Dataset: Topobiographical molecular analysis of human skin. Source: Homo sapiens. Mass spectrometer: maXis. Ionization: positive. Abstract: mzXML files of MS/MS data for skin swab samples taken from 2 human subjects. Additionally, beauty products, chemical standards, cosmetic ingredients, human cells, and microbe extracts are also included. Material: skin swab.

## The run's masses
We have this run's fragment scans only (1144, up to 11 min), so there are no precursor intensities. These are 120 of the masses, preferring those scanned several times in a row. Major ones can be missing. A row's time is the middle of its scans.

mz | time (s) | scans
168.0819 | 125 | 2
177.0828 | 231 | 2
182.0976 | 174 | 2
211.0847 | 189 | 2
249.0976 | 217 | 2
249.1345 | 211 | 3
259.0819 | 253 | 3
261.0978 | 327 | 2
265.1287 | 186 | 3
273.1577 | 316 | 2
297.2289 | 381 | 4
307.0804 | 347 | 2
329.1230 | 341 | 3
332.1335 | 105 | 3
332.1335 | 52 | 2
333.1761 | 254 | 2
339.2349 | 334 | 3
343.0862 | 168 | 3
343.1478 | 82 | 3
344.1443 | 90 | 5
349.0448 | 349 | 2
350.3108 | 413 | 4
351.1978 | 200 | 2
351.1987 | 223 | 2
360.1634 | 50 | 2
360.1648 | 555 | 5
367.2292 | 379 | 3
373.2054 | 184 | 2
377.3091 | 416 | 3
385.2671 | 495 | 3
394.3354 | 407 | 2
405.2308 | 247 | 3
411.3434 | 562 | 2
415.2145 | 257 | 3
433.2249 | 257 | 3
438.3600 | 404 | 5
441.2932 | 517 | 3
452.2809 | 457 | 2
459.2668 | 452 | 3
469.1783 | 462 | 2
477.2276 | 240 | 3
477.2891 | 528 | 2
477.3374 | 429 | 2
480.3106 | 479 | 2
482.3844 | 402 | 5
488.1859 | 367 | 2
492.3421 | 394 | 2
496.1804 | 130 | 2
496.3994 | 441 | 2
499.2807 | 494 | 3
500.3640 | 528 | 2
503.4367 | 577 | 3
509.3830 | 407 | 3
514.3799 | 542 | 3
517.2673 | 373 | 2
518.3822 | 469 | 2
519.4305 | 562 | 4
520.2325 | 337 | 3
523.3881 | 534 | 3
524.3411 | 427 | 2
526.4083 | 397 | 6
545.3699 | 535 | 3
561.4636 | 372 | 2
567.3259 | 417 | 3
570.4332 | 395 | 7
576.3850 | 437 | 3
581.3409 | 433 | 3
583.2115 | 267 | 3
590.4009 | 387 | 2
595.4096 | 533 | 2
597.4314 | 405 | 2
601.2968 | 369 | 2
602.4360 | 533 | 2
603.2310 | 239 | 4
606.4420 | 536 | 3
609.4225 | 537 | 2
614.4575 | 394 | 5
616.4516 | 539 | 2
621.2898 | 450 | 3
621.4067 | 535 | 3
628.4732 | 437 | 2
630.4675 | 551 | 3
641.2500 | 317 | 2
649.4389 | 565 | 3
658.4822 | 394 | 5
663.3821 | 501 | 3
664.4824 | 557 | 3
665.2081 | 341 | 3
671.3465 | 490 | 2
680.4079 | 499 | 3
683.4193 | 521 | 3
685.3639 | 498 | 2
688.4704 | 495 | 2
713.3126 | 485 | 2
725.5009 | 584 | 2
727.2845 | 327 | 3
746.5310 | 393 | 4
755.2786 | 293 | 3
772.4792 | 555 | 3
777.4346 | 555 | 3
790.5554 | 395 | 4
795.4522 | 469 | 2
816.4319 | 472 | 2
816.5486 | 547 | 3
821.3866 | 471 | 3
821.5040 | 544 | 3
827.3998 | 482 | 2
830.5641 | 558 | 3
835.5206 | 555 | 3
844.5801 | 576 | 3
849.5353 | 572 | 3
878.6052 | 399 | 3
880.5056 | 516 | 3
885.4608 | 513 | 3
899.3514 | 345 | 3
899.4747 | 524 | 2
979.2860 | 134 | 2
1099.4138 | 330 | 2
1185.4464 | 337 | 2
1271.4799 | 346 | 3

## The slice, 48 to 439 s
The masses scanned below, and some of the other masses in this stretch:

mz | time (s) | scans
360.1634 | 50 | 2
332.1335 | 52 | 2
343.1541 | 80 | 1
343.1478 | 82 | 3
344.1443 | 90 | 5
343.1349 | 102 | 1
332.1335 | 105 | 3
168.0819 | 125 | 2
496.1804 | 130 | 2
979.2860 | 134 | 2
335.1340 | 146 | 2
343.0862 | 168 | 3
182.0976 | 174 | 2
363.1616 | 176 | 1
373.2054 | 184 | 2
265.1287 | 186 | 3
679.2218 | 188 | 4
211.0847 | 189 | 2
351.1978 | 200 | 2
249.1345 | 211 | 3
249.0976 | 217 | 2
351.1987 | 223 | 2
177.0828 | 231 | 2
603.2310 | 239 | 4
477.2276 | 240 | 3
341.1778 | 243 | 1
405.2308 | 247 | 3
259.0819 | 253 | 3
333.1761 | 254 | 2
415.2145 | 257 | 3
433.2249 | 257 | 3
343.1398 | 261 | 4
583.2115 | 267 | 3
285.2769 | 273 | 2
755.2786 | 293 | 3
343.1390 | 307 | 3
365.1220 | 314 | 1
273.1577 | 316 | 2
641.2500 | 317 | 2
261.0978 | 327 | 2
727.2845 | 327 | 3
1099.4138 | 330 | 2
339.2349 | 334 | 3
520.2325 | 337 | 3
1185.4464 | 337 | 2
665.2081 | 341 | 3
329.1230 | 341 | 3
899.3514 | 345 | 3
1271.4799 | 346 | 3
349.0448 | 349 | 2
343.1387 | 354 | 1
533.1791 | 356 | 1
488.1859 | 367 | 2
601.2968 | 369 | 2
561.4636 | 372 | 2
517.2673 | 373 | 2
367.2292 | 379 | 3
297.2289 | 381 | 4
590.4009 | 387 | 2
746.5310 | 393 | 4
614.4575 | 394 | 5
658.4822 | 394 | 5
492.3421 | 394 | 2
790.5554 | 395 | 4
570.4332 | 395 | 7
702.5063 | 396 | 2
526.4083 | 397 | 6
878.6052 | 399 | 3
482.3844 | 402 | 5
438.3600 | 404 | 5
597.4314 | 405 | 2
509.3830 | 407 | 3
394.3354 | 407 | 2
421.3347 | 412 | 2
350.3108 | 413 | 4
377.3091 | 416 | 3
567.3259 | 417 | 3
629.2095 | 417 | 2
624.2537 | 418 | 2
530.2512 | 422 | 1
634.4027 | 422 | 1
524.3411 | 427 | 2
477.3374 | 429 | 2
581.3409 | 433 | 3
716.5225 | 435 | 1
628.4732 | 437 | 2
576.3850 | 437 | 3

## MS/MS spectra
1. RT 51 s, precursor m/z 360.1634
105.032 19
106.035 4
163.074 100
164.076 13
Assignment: Best ion formula, uncertain: C16H26NO8+. A better scan would help confirm this. (p = 0.56).
Peaks: 163.074 C10H11O2+; 105.032 C7H5O+

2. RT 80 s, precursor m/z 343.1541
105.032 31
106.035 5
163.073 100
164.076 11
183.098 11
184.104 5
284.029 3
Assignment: Tentatively Di(propylene glycol) dibenzoate, CC(COCC(C)OC(=O)c1ccccc1)OC(=O)c1ccccc1 (C20H22O5, [M+H]+). A better scan would help confirm this. (p = 0.51).
Peaks: 183.098 C10H15O3+; 163.073 C10H11O2+; 105.032 C7H5O+
Structure candidates for C20H22O5 [M+H]+, most likely first: Di(propylene glycol) dibenzoate, CC(COCC(C)OC(=O)c1ccccc1)OC(=O)c1ccccc1 51%; 2-(2-benzoyloxypropoxy)propyl benzoate, CC(COC(=O)c1ccccc1)OCC(C)OC(=O)c1ccccc1 16%; 3-(3-benzoyloxypropoxy)propyl benzoate, O=C(OCCCOCCCOC(=O)c1ccccc1)c1ccccc1 5%; 2-(1-benzoyloxypropan-2-yloxy)propyl benzoate, CC(COC(=O)c1ccccc1)OC(C)COC(=O)c1ccccc1 5%; none of these 23%

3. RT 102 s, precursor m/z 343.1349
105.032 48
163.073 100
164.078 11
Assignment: Best ion formula, uncertain: C16H23O8+. (p = 0.65).
Peaks: 163.073 C10H11O2+; 105.032 C7H5O+
Structure candidates for C16H22O8 [M+H]+, most likely first: O=C(OCCCOC1OC(CO)C(O)C(O)C1O)c1ccccc1 (in silico) 10%; none of these 90%

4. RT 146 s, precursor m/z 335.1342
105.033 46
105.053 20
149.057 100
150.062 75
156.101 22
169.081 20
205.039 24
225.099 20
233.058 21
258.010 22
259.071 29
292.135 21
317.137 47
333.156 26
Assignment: Best ion formula, uncertain: C14H23O9+. Another ion of the same compound would help confirm this.

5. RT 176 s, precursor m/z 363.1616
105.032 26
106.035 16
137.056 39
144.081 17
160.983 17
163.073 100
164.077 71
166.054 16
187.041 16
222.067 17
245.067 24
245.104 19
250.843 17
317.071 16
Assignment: Best ion formula, uncertain: C20H24FO5+. A better scan would help confirm this. Some main peaks are unassigned, so the spectrum may be mixed.

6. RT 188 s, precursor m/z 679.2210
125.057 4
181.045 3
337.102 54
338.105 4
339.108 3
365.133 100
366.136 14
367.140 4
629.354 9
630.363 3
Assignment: Best ion formula, uncertain: C30H40NaO16+. Another ion of the same compound would help confirm this. (p = 0.57).
Peaks: 125.057 C5H10NaO2+

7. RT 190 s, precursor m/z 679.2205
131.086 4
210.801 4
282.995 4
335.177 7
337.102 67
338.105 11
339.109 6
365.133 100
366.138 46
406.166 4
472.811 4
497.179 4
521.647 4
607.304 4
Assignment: Best ion formula, uncertain: C30H40NaO16+. Another ion of the same compound would help confirm this. (p = 0.64).
Peaks: 131.086 C10H11+

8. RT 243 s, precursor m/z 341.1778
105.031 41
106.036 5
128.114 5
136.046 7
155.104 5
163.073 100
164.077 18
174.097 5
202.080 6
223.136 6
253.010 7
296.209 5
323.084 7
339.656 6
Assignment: Best ion formula, uncertain: C21H25O4+. A better scan would help confirm this. (p = 0.76).
Peaks: 163.073 C10H11O2+; 155.104 C9H15O2+; 105.031 C7H5O+

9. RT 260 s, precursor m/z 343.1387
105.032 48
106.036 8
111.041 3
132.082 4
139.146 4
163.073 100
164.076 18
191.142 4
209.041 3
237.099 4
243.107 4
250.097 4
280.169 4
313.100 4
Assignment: Best ion formula, uncertain: C16H23O8+. Another ion of the same compound would help confirm this. (p = 0.52).
Peaks: 243.107 C8H19O8+; 191.142 C13H19O+; 163.073 C10H11O2+; 105.032 C7H5O+

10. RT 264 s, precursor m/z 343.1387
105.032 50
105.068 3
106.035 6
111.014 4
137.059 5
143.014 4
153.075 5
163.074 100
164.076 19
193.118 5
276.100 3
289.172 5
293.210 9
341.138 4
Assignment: Best ion formula, uncertain: C16H23O8+. (p = 0.65).
Peaks: 163.074 C10H11O2+; 153.075 C5H13O5+; 137.059 C8H9O2+; 105.032 C7H5O+
Structure candidates for C16H22O8 [M+H]+, most likely first: O=C(OCCCOC1OC(CO)C(O)C(O)C1O)c1ccccc1 (in silico) 10%; none of these 90%

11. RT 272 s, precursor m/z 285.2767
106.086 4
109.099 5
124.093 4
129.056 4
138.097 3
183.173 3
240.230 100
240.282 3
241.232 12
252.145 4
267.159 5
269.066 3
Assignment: Best ion formula, uncertain: C18H37O2+. A better scan would help confirm this.

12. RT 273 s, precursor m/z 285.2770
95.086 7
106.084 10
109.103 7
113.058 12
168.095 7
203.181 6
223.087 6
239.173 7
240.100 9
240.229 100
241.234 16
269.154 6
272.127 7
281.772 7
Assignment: Best ion formula, uncertain: C18H37O2+. A better scan would help confirm this.

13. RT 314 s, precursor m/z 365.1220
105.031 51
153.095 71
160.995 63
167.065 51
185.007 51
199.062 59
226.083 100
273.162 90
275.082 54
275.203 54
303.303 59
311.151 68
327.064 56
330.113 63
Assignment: Best ion formula, uncertain: C16H22NaO8+. Another ion of the same compound would help confirm this.

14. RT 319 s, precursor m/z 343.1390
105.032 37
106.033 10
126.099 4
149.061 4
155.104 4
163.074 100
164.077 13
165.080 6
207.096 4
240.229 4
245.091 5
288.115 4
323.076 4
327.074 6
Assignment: Best ion formula, uncertain: C16H23O8+. Another ion of the same compound would help confirm this. (p = 0.69).
Peaks: 163.074 C10H11O2+; 105.032 C7H5O+

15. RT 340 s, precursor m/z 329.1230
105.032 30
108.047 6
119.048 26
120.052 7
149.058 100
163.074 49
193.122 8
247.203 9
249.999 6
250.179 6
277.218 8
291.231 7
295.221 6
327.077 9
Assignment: Likely formula C16H16N4O4 ([M+H]+, ion C16H17N4O4+). A better scan would help confirm this. (p = 0.71).
Peaks: 163.074 C10H11O2+; 149.058 C9H9O2+; 119.048 C8H7O+; 105.032 C7H5O+

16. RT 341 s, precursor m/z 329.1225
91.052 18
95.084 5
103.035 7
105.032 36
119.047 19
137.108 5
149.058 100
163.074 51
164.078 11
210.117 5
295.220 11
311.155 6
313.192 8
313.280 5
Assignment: Best ion formula, uncertain: C16H17N4O4+. A better scan would help confirm this. (p = 0.69).
Peaks: 163.074 C10H11O2+; 149.058 C9H9O2+; 137.108 C8H13N2+; 105.032 C7H5O+; 95.084 C7H11+

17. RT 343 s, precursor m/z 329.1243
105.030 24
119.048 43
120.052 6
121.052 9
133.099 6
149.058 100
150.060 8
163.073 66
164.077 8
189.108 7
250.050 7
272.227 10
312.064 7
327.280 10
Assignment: Likely formula C16H16N4O4 ([M+H]+, ion C16H17N4O4+). (p = 0.84).
Peaks: 250.050 C15H8NO3+; 163.073 C10H11O2+; 149.058 C9H9O2+; 133.099 C10H13+; 119.048 C8H7O+; 105.030 C2H5N2O3+

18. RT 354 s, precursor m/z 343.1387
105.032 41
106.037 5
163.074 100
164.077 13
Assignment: Best ion formula, uncertain: C16H23O8+. (p = 0.65).
Peaks: 163.074 C10H11O2+; 105.032 C7H5O+
Structure candidates for C16H22O8 [M+H]+, most likely first: O=C(OCCCOC1OC(CO)C(O)C(O)C1O)c1ccccc1 (in silico) 10%; none of these 90%

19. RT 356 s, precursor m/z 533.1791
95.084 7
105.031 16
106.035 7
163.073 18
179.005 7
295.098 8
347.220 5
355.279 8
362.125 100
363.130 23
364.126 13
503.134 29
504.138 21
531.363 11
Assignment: Best ion formula, uncertain: C30H29O9+. Another ion of the same compound would help confirm this. (p = 0.63).
Peaks: 503.134 C28H23O9+ (loss of C2H6); 163.073 C10H11O2+; 95.084 C7H11+

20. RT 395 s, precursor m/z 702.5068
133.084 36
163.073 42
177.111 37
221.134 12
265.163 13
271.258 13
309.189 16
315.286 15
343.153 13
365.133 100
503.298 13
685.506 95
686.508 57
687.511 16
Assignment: Best ion formula, uncertain: C38H73NO8P+. This spectrum alone may not be enough to confirm it. (p = 0.63).
Peaks: 315.286 C19H39O3+; 221.134 C17H17+; 163.073 C10H11O2+

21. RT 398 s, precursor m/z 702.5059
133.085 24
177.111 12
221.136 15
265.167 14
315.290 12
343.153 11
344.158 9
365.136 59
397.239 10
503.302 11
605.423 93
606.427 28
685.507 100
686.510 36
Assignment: Best ion formula, uncertain: C38H73NO8P+. This spectrum alone may not be enough to confirm it.

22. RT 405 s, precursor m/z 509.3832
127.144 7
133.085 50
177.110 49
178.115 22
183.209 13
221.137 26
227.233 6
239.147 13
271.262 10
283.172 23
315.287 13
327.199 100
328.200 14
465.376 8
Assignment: Best ion formula, uncertain: C30H53O6+. A better scan would help confirm this. (p = 0.78).
Peaks: 315.287 C19H39O3+; 271.262 C17H35O2+; 239.147 C10H23O6+; 183.209 C13H27+

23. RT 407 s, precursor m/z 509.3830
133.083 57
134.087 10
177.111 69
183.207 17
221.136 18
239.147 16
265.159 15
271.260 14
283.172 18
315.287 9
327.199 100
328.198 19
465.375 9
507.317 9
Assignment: Best ion formula, uncertain: C30H53O6+. A better scan would help confirm this. (p = 0.81).
Peaks: 315.287 C19H39O3+; 271.260 C17H35O2+; 265.159 C19H21O+; 239.147 C10H23O6+

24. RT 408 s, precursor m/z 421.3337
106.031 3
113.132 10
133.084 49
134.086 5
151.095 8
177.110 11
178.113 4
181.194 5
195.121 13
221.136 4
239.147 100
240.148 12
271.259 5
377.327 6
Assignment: Best ion formula, uncertain: C26H45O4+. A better scan would help confirm this. Some main peaks are unassigned, so the spectrum may be mixed.

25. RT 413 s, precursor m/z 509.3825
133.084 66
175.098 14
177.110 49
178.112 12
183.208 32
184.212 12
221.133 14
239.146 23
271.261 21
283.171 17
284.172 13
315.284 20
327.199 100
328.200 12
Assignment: Best ion formula, uncertain: C30H53O6+. A better scan would help confirm this. (p = 0.76).
Peaks: 315.284 C19H39O3+; 271.261 C17H35O2+; 239.146 C10H23O6+; 221.133 C17H17+; 183.208 C13H27+; 175.098 C8H15O4+

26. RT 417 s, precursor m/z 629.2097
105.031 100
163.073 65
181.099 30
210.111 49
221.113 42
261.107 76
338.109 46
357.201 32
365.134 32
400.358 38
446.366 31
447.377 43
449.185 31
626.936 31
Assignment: Best ion formula, uncertain: C26H38NaO16+. Another ion of the same compound would help confirm this. (p = 0.63).
Peaks: 449.185 C16H33O14+; 261.107 C13H18NaO4+; 221.113 C11H18NaO3+

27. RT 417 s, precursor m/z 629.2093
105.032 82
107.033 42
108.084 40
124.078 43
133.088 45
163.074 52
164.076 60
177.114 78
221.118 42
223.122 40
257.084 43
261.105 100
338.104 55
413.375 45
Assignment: Best ion formula, uncertain: C26H38NaO16+. Another ion of the same compound would help confirm this.

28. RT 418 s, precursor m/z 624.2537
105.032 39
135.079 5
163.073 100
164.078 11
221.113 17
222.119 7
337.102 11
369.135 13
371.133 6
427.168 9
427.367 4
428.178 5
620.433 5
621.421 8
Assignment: Best ion formula, uncertain: C26H42NO16+. A better scan would help confirm this. (p = 0.76).
Peaks: 428.178 C16H30NO12+; 371.133 C17H23O9+; 369.135 C14H25O11+; 337.102 C20H17O5+; 163.073 C10H11O2+; 135.079 C9H11O+; 105.032 C7H5O+

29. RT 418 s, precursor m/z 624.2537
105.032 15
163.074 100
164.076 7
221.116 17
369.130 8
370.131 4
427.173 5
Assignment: Best ion formula, uncertain: C26H42NO16+. A better scan would help confirm this. (p = 0.70).
Peaks: 427.173 C24H27O7+; 221.116 C13H17O3+; 163.074 C10H11O2+; 105.032 C7H5O+

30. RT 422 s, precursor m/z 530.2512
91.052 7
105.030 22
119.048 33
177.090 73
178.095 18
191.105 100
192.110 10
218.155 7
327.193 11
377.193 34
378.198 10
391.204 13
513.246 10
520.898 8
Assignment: Best ion formula, uncertain: C32H36NO6+. (p = 0.53).
Peaks: 391.204 C29H27O+; 377.193 C21H29O6+; 327.193 C21H27O3+; 218.155 C14H20NO+; 191.105 C12H15O2+; 177.090 C11H13O2+; 119.048 C8H7O+

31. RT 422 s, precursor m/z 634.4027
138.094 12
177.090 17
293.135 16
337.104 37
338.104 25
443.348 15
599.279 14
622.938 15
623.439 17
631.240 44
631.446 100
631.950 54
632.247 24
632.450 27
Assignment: Best ion formula, uncertain: C32H61NO9P+. A better scan would help confirm this.

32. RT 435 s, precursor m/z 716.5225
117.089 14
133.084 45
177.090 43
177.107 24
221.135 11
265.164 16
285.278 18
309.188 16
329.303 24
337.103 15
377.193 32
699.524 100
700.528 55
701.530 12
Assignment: Best ion formula, uncertain: C35H74NO13+. (p = 0.54).
Peaks: 377.193 C21H29O6+; 329.303 C20H41O3+; 309.188 C14H29O7+; 285.278 C18H37O2+; 265.164 C12H25O6+; 221.135 C10H21O5+; 177.090 C11H13O2+; 133.084 C6H13O3+; 117.089 C6H13O2+
Structure candidates for C35H70O13 [M+NH4]+, most likely first: CCCCCCCCCCCCCCOCCOCCOCCOCCOCCOCCOCCOCCOCCOCCOC(=O)O (in silico) 14%; none of these 86%

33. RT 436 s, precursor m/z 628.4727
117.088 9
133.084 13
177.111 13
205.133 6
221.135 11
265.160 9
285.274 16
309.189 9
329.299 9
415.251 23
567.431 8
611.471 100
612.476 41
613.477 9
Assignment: Best ion formula, uncertain: C34H66N3O5S+. (p = 0.50).
Peaks: 415.251 C22H39O5S+; 329.299 C19H41N2S+; 309.189 C18H29O2S+; 285.274 C18H37O2+; 205.133 C12H17N2O+
Structure candidates for C34H65N3O5S [M+H]+, most likely first: Squalamine, CC(C)C(CCC(C)C1CCC2C3C(O)CC4CC(NCCCNCCCCN)CCC4(C)C3CCC12C)OS(=O)(=O)O 35%; none of these 65%

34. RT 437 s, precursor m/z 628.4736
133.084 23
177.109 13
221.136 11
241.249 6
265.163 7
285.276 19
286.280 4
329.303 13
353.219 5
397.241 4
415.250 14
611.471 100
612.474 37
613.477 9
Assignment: Tentatively Squalamine, CC(C)C(CCC(C)C1CCC2C3C(O)CC4CC(NCCCNCCCCN)CCC4(C)C3CCC12C)OS(=O)(=O)O or a related isomer (C34H65N3O5S, [M+H]+). (p = 0.50).
Peaks: 415.250 C22H39O5S+; 397.241 C22H37O4S+; 329.303 C20H41O3+; 285.276 C18H37O2+; 265.163 C16H25OS+; 241.249 C16H33O+
Structure candidates for C34H65N3O5S [M+H]+, most likely first: Squalamine, CC(C)C(CCC(C)C1CCC2C3C(O)CC4CC(NCCCNCCCCN)CCC4(C)C3CCC12C)OS(=O)(=O)O 37%; none of these 63%

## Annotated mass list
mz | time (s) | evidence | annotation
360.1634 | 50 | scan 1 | tentatively C16H26NO8+
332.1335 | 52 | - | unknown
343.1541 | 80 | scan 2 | tentatively Di(propylene glycol) dibenzoate, C20H22O5 [M+H]+, usually a lab contaminant
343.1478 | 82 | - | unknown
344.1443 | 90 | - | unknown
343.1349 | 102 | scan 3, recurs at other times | tentatively C16H23O8+ (perhaps background, or a peak's tail)
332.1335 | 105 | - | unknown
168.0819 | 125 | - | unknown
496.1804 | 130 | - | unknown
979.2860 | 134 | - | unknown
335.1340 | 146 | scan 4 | tentatively C14H23O9+
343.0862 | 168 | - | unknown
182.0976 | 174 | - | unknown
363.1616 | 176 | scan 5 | tentatively C20H24FO5+ (the spectrum may be mixed)
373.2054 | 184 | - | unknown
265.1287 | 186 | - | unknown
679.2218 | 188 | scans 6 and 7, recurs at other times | tentatively C30H40NaO16+ (perhaps background, or a peak's tail)
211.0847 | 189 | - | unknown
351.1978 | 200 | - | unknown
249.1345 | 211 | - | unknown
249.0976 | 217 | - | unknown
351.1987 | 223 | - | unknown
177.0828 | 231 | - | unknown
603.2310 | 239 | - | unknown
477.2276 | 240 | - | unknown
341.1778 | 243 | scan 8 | tentatively C21H25O4+
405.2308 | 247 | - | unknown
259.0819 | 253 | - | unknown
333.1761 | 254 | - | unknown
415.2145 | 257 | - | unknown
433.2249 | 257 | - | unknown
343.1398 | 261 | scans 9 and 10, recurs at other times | tentatively C16H23O8+ (perhaps background, or a peak's tail)
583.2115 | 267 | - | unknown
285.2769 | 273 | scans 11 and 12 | tentatively C18H37O2+
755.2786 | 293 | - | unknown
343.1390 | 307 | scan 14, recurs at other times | tentatively C16H23O8+ (perhaps background, or a peak's tail)
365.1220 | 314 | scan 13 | tentatively C16H22NaO8+
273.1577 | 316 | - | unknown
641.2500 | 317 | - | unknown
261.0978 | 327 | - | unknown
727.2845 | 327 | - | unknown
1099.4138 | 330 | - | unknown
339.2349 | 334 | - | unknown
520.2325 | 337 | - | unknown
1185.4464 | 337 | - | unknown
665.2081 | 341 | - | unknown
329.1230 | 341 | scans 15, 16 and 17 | probably C16H16N4O4 [M+H]+
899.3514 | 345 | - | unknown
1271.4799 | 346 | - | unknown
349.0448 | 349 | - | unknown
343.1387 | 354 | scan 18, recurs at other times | tentatively C16H23O8+ (perhaps background, or a peak's tail)
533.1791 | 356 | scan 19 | tentatively C30H29O9+
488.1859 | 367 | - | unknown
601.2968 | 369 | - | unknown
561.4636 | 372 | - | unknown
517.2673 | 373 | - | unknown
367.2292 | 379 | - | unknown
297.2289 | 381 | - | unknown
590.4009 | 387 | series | likely an ethoxylated polymer, one of a series 44.026 Da apart in neutral mass
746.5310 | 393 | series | likely an ethoxylated polymer, one of a series 44.026 Da apart in neutral mass
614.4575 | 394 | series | likely an ethoxylated polymer, one of a series 44.026 Da apart in neutral mass
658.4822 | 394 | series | likely an ethoxylated polymer, one of a series 44.026 Da apart in neutral mass
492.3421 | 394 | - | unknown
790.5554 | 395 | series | likely an ethoxylated polymer, one of a series 44.026 Da apart in neutral mass
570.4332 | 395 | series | likely an ethoxylated polymer, one of a series 44.026 Da apart in neutral mass
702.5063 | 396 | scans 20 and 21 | tentatively C38H73NO8P+, in a PEG-type series, so probably a contaminant
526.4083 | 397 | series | likely an ethoxylated polymer, one of a series 44.026 Da apart in neutral mass
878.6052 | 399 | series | likely an ethoxylated polymer, one of a series 44.026 Da apart in neutral mass
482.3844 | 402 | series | likely an ethoxylated polymer, one of a series 44.026 Da apart in neutral mass
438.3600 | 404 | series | likely an ethoxylated polymer, one of a series 44.026 Da apart in neutral mass
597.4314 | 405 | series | likely an ethoxylated polymer, one of a series 44.026 Da apart in neutral mass
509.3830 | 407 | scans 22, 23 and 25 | tentatively C30H53O6+, in a PEG-type series, so probably a contaminant
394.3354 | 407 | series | likely an ethoxylated polymer, one of a series 44.026 Da apart in neutral mass
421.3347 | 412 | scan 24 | tentatively C26H45O4+ (the spectrum may be mixed), in a PEG-type series, so probably a contaminant
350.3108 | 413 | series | likely an ethoxylated polymer, one of a series 44.026 Da apart in neutral mass
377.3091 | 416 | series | likely an ethoxylated polymer, one of a series 44.026 Da apart in neutral mass
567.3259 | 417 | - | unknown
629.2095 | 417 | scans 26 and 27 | tentatively C26H38NaO16+
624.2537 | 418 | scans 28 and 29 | tentatively C26H42NO16+
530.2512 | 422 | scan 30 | tentatively C32H36NO6+
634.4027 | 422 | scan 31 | tentatively C32H61NO9P+, in a PEG-type series, so probably a contaminant
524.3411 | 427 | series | likely an ethoxylated polymer, one of a series 44.026 Da apart in neutral mass
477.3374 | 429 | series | likely an ethoxylated polymer, one of a series 44.026 Da apart in neutral mass
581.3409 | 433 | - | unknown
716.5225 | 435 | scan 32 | tentatively C35H74NO13+, in a PEG-type series, so probably a contaminant
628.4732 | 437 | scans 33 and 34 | tentatively Squalamine or an isomer, C34H65N3O5S [M+H]+
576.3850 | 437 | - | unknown